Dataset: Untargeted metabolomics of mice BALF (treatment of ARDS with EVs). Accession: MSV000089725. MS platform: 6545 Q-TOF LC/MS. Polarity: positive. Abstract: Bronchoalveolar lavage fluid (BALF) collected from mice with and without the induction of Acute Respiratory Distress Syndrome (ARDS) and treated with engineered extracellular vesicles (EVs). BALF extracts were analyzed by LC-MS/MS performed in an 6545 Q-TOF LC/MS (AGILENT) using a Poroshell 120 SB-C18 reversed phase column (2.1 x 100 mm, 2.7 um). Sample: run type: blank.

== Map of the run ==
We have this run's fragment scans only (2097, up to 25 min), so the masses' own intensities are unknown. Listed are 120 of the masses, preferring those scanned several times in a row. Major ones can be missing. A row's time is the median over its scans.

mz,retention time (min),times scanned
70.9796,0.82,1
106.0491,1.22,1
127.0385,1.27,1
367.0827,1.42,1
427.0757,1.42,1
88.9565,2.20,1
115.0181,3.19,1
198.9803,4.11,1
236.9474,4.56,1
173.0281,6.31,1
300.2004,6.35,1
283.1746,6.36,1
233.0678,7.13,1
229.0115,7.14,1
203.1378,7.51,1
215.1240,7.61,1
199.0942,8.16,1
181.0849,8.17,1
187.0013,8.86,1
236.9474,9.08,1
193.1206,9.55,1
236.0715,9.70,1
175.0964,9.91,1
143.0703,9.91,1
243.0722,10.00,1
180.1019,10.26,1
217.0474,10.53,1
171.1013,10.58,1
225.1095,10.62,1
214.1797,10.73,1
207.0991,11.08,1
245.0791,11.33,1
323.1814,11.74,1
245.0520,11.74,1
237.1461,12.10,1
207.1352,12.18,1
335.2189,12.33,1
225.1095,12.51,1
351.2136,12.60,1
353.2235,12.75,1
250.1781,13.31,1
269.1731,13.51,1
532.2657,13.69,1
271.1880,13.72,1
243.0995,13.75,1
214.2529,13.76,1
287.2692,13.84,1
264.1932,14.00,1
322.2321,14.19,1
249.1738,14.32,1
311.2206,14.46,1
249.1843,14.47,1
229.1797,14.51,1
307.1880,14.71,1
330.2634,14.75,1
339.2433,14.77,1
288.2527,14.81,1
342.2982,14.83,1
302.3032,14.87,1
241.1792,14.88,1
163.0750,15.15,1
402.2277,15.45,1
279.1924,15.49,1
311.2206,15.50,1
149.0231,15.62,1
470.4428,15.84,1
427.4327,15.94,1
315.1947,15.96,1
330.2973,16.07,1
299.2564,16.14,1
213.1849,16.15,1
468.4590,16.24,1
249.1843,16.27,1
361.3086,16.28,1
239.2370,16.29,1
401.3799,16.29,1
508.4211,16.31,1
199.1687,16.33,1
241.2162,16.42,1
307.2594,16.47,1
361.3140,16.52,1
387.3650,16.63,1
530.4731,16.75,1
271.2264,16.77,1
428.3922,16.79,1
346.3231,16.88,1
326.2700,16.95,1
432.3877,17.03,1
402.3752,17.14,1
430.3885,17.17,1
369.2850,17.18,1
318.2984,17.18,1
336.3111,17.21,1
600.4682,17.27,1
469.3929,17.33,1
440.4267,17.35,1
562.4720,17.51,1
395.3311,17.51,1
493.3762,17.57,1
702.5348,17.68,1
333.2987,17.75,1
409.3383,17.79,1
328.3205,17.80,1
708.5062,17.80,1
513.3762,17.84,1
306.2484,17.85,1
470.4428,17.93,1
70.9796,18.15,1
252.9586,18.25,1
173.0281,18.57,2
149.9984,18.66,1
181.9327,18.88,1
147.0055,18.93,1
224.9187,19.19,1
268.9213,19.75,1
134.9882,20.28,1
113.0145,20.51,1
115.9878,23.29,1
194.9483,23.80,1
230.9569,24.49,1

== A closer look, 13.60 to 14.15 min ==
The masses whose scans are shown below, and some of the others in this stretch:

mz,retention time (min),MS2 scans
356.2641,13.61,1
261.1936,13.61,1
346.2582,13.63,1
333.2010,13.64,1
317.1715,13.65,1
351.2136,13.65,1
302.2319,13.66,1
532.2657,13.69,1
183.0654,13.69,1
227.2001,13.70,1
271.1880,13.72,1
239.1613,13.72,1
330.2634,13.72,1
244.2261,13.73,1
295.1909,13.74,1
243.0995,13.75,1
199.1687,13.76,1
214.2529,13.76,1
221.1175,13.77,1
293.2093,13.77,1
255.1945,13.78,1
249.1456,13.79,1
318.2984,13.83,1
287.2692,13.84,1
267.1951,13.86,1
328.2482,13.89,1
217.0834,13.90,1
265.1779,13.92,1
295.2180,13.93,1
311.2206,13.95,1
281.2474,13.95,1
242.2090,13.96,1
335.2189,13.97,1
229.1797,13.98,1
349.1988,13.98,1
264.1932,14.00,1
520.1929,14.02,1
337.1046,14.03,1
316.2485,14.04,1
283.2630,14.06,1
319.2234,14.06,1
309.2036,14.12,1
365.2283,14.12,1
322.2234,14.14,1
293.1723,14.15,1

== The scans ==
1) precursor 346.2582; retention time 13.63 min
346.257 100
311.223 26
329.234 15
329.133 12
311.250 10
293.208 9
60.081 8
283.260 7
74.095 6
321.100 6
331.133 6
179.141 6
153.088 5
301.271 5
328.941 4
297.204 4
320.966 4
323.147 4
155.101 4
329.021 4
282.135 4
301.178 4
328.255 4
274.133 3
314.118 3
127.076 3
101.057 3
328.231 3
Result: Small ions: 127.076 C7H11O2+, 60.081 C3H10N+. No confident formula. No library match.

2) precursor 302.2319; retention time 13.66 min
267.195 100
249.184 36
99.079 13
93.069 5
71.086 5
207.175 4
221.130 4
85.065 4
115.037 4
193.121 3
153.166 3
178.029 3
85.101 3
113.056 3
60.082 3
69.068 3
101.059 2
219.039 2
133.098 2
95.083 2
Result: C16H32NO4+; most likely C16H28O4 as [M+NH4]+. No structure assigned. Confidence 0.91.
Peaks:
- 71.086 C5H11+
- 85.065 C5H9O+
- 93.069 C7H9+
- 207.175 C14H23O+
- 249.184 C16H25O2+ (2 H2O + NH3 lost)
- 267.195 C16H27O3+ (H2O + NH3 lost)

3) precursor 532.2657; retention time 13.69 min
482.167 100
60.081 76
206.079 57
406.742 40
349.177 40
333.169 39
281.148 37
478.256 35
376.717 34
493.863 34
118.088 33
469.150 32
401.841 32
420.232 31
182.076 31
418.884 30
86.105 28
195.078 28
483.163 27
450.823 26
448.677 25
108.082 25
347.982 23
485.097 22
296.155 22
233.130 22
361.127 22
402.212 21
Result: Small ions: 108.082 C7H10N+, 60.081 C3H10N+. No confident formula. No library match.

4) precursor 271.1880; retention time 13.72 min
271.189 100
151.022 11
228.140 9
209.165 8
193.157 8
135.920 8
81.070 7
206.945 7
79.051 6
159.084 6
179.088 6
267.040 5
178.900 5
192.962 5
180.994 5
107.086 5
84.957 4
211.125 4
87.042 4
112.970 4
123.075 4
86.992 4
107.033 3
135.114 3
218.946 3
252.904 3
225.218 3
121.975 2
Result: Small ions: 107.033 C3H7O4+, 81.070 C6H9+. No confident formula. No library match.

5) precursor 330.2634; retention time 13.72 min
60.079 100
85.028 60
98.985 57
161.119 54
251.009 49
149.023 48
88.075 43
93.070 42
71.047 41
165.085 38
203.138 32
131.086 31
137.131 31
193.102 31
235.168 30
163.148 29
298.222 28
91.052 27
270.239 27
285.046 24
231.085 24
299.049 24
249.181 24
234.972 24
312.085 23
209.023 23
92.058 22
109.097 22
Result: Small ions: 88.075 C4H10NO+. No confident formula. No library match.

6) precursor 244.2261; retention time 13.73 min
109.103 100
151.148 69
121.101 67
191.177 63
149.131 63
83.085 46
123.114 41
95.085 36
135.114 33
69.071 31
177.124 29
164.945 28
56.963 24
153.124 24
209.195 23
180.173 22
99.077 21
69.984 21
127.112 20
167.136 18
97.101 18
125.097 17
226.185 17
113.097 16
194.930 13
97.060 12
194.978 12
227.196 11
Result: Small ions: 97.101 C7H13+, 83.085 C6H11+. Tentative formulas, best first: C14H30NO2+, score 0.30. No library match.

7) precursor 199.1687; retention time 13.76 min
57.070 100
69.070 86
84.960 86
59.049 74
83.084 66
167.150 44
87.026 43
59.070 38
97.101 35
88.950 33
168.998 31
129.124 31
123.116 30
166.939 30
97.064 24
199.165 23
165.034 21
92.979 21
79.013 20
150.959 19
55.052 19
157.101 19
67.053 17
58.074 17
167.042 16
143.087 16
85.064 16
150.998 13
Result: Best ion formula, uncertain: C12H23O2+. Some main peaks are unassigned, so the spectrum may be mixed.

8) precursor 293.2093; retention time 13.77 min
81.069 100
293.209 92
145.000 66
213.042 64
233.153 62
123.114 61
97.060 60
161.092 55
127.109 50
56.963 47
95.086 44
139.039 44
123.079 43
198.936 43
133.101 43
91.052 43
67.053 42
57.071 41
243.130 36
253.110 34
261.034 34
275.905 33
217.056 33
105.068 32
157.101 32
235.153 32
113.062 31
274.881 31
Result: Small ions: 95.086 C7H11+, 57.071 C4H9+. No confident formula. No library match.

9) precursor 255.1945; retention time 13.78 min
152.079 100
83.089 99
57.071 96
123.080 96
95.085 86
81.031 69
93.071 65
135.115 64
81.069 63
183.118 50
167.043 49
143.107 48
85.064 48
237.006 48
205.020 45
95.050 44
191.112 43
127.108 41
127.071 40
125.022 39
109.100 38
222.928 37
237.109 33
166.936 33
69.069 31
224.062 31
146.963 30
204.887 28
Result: Small ions: 95.050 C6H7O+, 93.071 C7H9+, 69.069 C5H9+, 57.071 C4H9+. No confident formula. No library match.

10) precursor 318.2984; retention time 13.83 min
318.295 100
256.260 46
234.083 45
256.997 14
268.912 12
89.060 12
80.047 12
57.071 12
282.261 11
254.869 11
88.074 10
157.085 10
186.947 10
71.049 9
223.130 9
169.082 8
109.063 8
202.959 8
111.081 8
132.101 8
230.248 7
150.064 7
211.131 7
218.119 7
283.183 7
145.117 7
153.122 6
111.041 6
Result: Small ions: 89.060 C4H9O2+, 57.071 C4H9+. Often a marker: 89.060 (polyethylene glycol unit); isomers are possible. No confident formula. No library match.

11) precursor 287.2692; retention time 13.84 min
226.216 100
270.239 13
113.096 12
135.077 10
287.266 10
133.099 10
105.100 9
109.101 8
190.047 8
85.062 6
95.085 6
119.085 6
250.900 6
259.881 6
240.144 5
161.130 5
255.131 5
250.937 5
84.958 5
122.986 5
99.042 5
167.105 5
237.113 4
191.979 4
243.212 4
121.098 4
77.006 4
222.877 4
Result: C16H35N2O2+; most likely C16H34N2O2 as [M+H]+. No structure assigned. Confidence 0.79.
Possible structures for C16H34N2O2 [M+H]+ (probability):
- N-[2-(2-hydroxyethylamino)ethyl]dodecanamide, CCCCCCCCCCCC(=O)NCCNCCO 0.14
- N-[2-(2-aminoethoxy)ethyl]dodecanamide, CCCCCCCCCCCC(=O)NCCOCCN 0.08
- other 0.78
Peaks:
- 95.085 C7H11+
- 109.101 C8H13+
- 113.096 C7H13O+
- 119.085 C9H11+
- 121.098 C4H13N2O2+
- 226.216 C14H28NO+ (C2H7NO lost)

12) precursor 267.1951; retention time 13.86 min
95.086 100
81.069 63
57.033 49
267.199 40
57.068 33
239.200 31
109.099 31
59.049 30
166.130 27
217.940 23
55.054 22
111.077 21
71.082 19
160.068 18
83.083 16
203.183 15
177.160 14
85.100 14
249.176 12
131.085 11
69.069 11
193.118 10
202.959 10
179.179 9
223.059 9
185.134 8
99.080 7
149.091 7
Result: Losses from the precursor: CO to 239.200. Small ions: 95.086 C7H11+, 85.100 C6H13+, 69.069 C5H9+, 59.049 C3H7O+, 57.033 C3H5O+, 55.054 C4H7+. No confident formula. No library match.

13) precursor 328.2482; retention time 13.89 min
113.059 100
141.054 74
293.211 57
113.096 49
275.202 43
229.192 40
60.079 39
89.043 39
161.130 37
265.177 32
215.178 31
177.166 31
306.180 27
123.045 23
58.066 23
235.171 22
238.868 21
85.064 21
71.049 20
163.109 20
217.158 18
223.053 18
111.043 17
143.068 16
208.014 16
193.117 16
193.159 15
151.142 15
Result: Best ion formula, uncertain: C18H34NO4+.

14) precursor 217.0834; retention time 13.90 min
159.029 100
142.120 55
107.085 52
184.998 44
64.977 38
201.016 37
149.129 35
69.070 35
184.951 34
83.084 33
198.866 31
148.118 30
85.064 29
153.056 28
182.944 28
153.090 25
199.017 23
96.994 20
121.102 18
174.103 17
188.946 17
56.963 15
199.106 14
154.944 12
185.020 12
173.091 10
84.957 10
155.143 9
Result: Small ions: 121.102 C9H13+, 107.085 C8H11+, 69.070 C5H9+. No confident formula. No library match.

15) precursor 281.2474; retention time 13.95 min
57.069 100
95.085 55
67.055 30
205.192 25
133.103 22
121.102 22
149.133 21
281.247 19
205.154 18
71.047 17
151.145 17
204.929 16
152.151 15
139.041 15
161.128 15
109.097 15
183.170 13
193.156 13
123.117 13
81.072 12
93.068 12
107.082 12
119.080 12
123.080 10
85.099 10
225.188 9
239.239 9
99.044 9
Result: Composition C18H33O2+; not identified further. Confidence 0.97.
Peaks:
- 57.069 C4H9+
- 67.055 C5H7+
- 95.085 C7H11+
- 99.044 C5H7O2+
- 121.102 C9H13+
- 123.080 C8H11O+
- 123.117 C9H15+
- 133.103 C10H13+
- 149.133 C11H17+
- 239.239 C16H31O+ (C2H2O lost)
- 281.247 precursor

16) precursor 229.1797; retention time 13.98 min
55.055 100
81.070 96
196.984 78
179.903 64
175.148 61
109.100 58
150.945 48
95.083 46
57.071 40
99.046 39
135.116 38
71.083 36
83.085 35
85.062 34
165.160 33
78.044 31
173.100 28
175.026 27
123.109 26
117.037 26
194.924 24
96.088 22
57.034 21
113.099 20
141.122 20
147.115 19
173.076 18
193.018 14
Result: Best ion formula, uncertain: C13H25O3+. Some main peaks are unassigned, so the spectrum may be mixed.

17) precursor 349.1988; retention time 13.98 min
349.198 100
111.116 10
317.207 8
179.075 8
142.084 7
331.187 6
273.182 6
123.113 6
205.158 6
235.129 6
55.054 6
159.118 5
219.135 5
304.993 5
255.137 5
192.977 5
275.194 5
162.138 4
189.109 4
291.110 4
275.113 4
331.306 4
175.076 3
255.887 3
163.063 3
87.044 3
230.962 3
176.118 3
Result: Losses from the precursor: H2O to 331.187. Small ions: 159.118 C12H15+, 111.116 C8H15+, 87.044 C4H7O2+, 55.054 C4H7+. No confident formula. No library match.

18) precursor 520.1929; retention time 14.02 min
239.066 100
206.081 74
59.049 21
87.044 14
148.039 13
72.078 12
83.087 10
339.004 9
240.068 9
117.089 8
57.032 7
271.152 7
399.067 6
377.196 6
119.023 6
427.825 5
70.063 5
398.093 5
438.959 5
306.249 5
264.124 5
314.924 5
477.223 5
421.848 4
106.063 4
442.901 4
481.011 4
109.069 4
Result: Small ions: 87.044 C4H7O2+, 59.049 C3H7O+, 57.032 C3H5O+. No confident formula. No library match.

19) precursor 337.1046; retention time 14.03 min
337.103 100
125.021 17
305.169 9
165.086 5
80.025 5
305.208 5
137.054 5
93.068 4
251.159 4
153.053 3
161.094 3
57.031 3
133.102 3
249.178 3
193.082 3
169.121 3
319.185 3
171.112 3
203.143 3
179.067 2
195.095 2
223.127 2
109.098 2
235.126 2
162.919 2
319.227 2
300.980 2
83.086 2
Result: Small ions: 133.102 C10H13+, 83.086 C6H11+. No confident formula. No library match.

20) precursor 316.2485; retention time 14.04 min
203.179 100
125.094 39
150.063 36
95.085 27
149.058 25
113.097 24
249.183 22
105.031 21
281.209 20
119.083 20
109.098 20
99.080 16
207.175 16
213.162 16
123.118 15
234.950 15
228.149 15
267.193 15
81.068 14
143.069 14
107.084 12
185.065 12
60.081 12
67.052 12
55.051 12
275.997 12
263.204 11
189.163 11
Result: Best ion formula, uncertain: C17H34NO4+.

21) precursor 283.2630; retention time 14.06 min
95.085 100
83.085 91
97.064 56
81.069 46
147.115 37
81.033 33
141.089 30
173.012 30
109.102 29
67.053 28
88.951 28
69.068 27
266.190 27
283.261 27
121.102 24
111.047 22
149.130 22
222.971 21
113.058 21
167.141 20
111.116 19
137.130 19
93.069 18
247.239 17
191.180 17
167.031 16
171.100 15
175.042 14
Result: Composition C18H35O2+; not identified further.

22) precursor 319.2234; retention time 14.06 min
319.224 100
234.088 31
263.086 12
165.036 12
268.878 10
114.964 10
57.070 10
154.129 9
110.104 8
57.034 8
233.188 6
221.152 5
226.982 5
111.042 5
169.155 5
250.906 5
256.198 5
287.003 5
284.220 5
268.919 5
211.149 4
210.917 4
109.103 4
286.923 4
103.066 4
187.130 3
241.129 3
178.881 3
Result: Small ions: 57.070 C4H9+, 57.034 C3H5O+. No confident formula. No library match.

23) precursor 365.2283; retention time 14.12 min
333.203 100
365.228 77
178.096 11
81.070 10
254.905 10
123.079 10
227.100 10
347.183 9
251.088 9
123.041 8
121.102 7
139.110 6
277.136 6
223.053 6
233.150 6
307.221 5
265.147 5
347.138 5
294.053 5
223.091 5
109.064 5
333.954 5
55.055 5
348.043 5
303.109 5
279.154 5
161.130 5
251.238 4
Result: Losses from the precursor: CH4O to 333.203. Small ions: 121.102 C9H13+, 81.070 C6H9+. No confident formula. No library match.

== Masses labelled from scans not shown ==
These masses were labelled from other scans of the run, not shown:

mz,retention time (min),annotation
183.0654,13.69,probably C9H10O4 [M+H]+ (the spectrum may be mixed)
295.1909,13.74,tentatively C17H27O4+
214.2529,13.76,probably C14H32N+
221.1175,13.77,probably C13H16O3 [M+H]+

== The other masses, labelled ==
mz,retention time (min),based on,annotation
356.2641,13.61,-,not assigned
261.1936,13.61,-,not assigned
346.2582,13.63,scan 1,not assigned
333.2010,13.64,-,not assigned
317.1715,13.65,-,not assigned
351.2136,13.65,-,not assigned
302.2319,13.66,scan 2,probably C16H28O4 [M+NH4]+
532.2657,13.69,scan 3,not assigned
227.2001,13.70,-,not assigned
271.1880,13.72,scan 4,not assigned
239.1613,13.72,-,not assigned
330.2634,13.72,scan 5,not assigned
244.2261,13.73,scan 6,not assigned
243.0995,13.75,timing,probably [M+Na]+ of the molecule that gives 221.1175 (C13H16O3)
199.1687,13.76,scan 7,tentatively C12H23O2+ (the spectrum may be mixed)
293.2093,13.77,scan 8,not assigned
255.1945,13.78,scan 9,not assigned
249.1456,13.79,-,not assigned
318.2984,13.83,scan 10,not assigned
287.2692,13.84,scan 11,probably C16H34N2O2 [M+H]+
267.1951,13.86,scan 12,not assigned
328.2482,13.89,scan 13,tentatively C18H34NO4+
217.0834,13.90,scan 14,not assigned
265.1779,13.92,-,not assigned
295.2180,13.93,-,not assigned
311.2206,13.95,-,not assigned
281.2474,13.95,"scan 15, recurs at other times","C18H33O2+ (perhaps background, or a peak's tail)"
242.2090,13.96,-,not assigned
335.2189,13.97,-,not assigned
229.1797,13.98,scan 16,tentatively C13H25O3+ (the spectrum may be mixed)
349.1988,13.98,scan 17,not assigned
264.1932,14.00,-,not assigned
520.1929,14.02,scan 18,not assigned
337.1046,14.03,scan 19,not assigned
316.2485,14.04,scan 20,tentatively C17H34NO4+
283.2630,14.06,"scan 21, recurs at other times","probably C18H35O2+ (perhaps background, or a peak's tail)"
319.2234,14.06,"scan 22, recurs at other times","not assigned (perhaps background, or a peak's tail)"
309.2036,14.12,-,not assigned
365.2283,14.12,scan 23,not assigned
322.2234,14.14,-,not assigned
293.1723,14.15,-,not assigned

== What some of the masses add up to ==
- At 13.77 min, 2 masses probably come from one molecule, C13H16O3: 221.1175 [M+H]+ and 243.0995 [M+Na]+.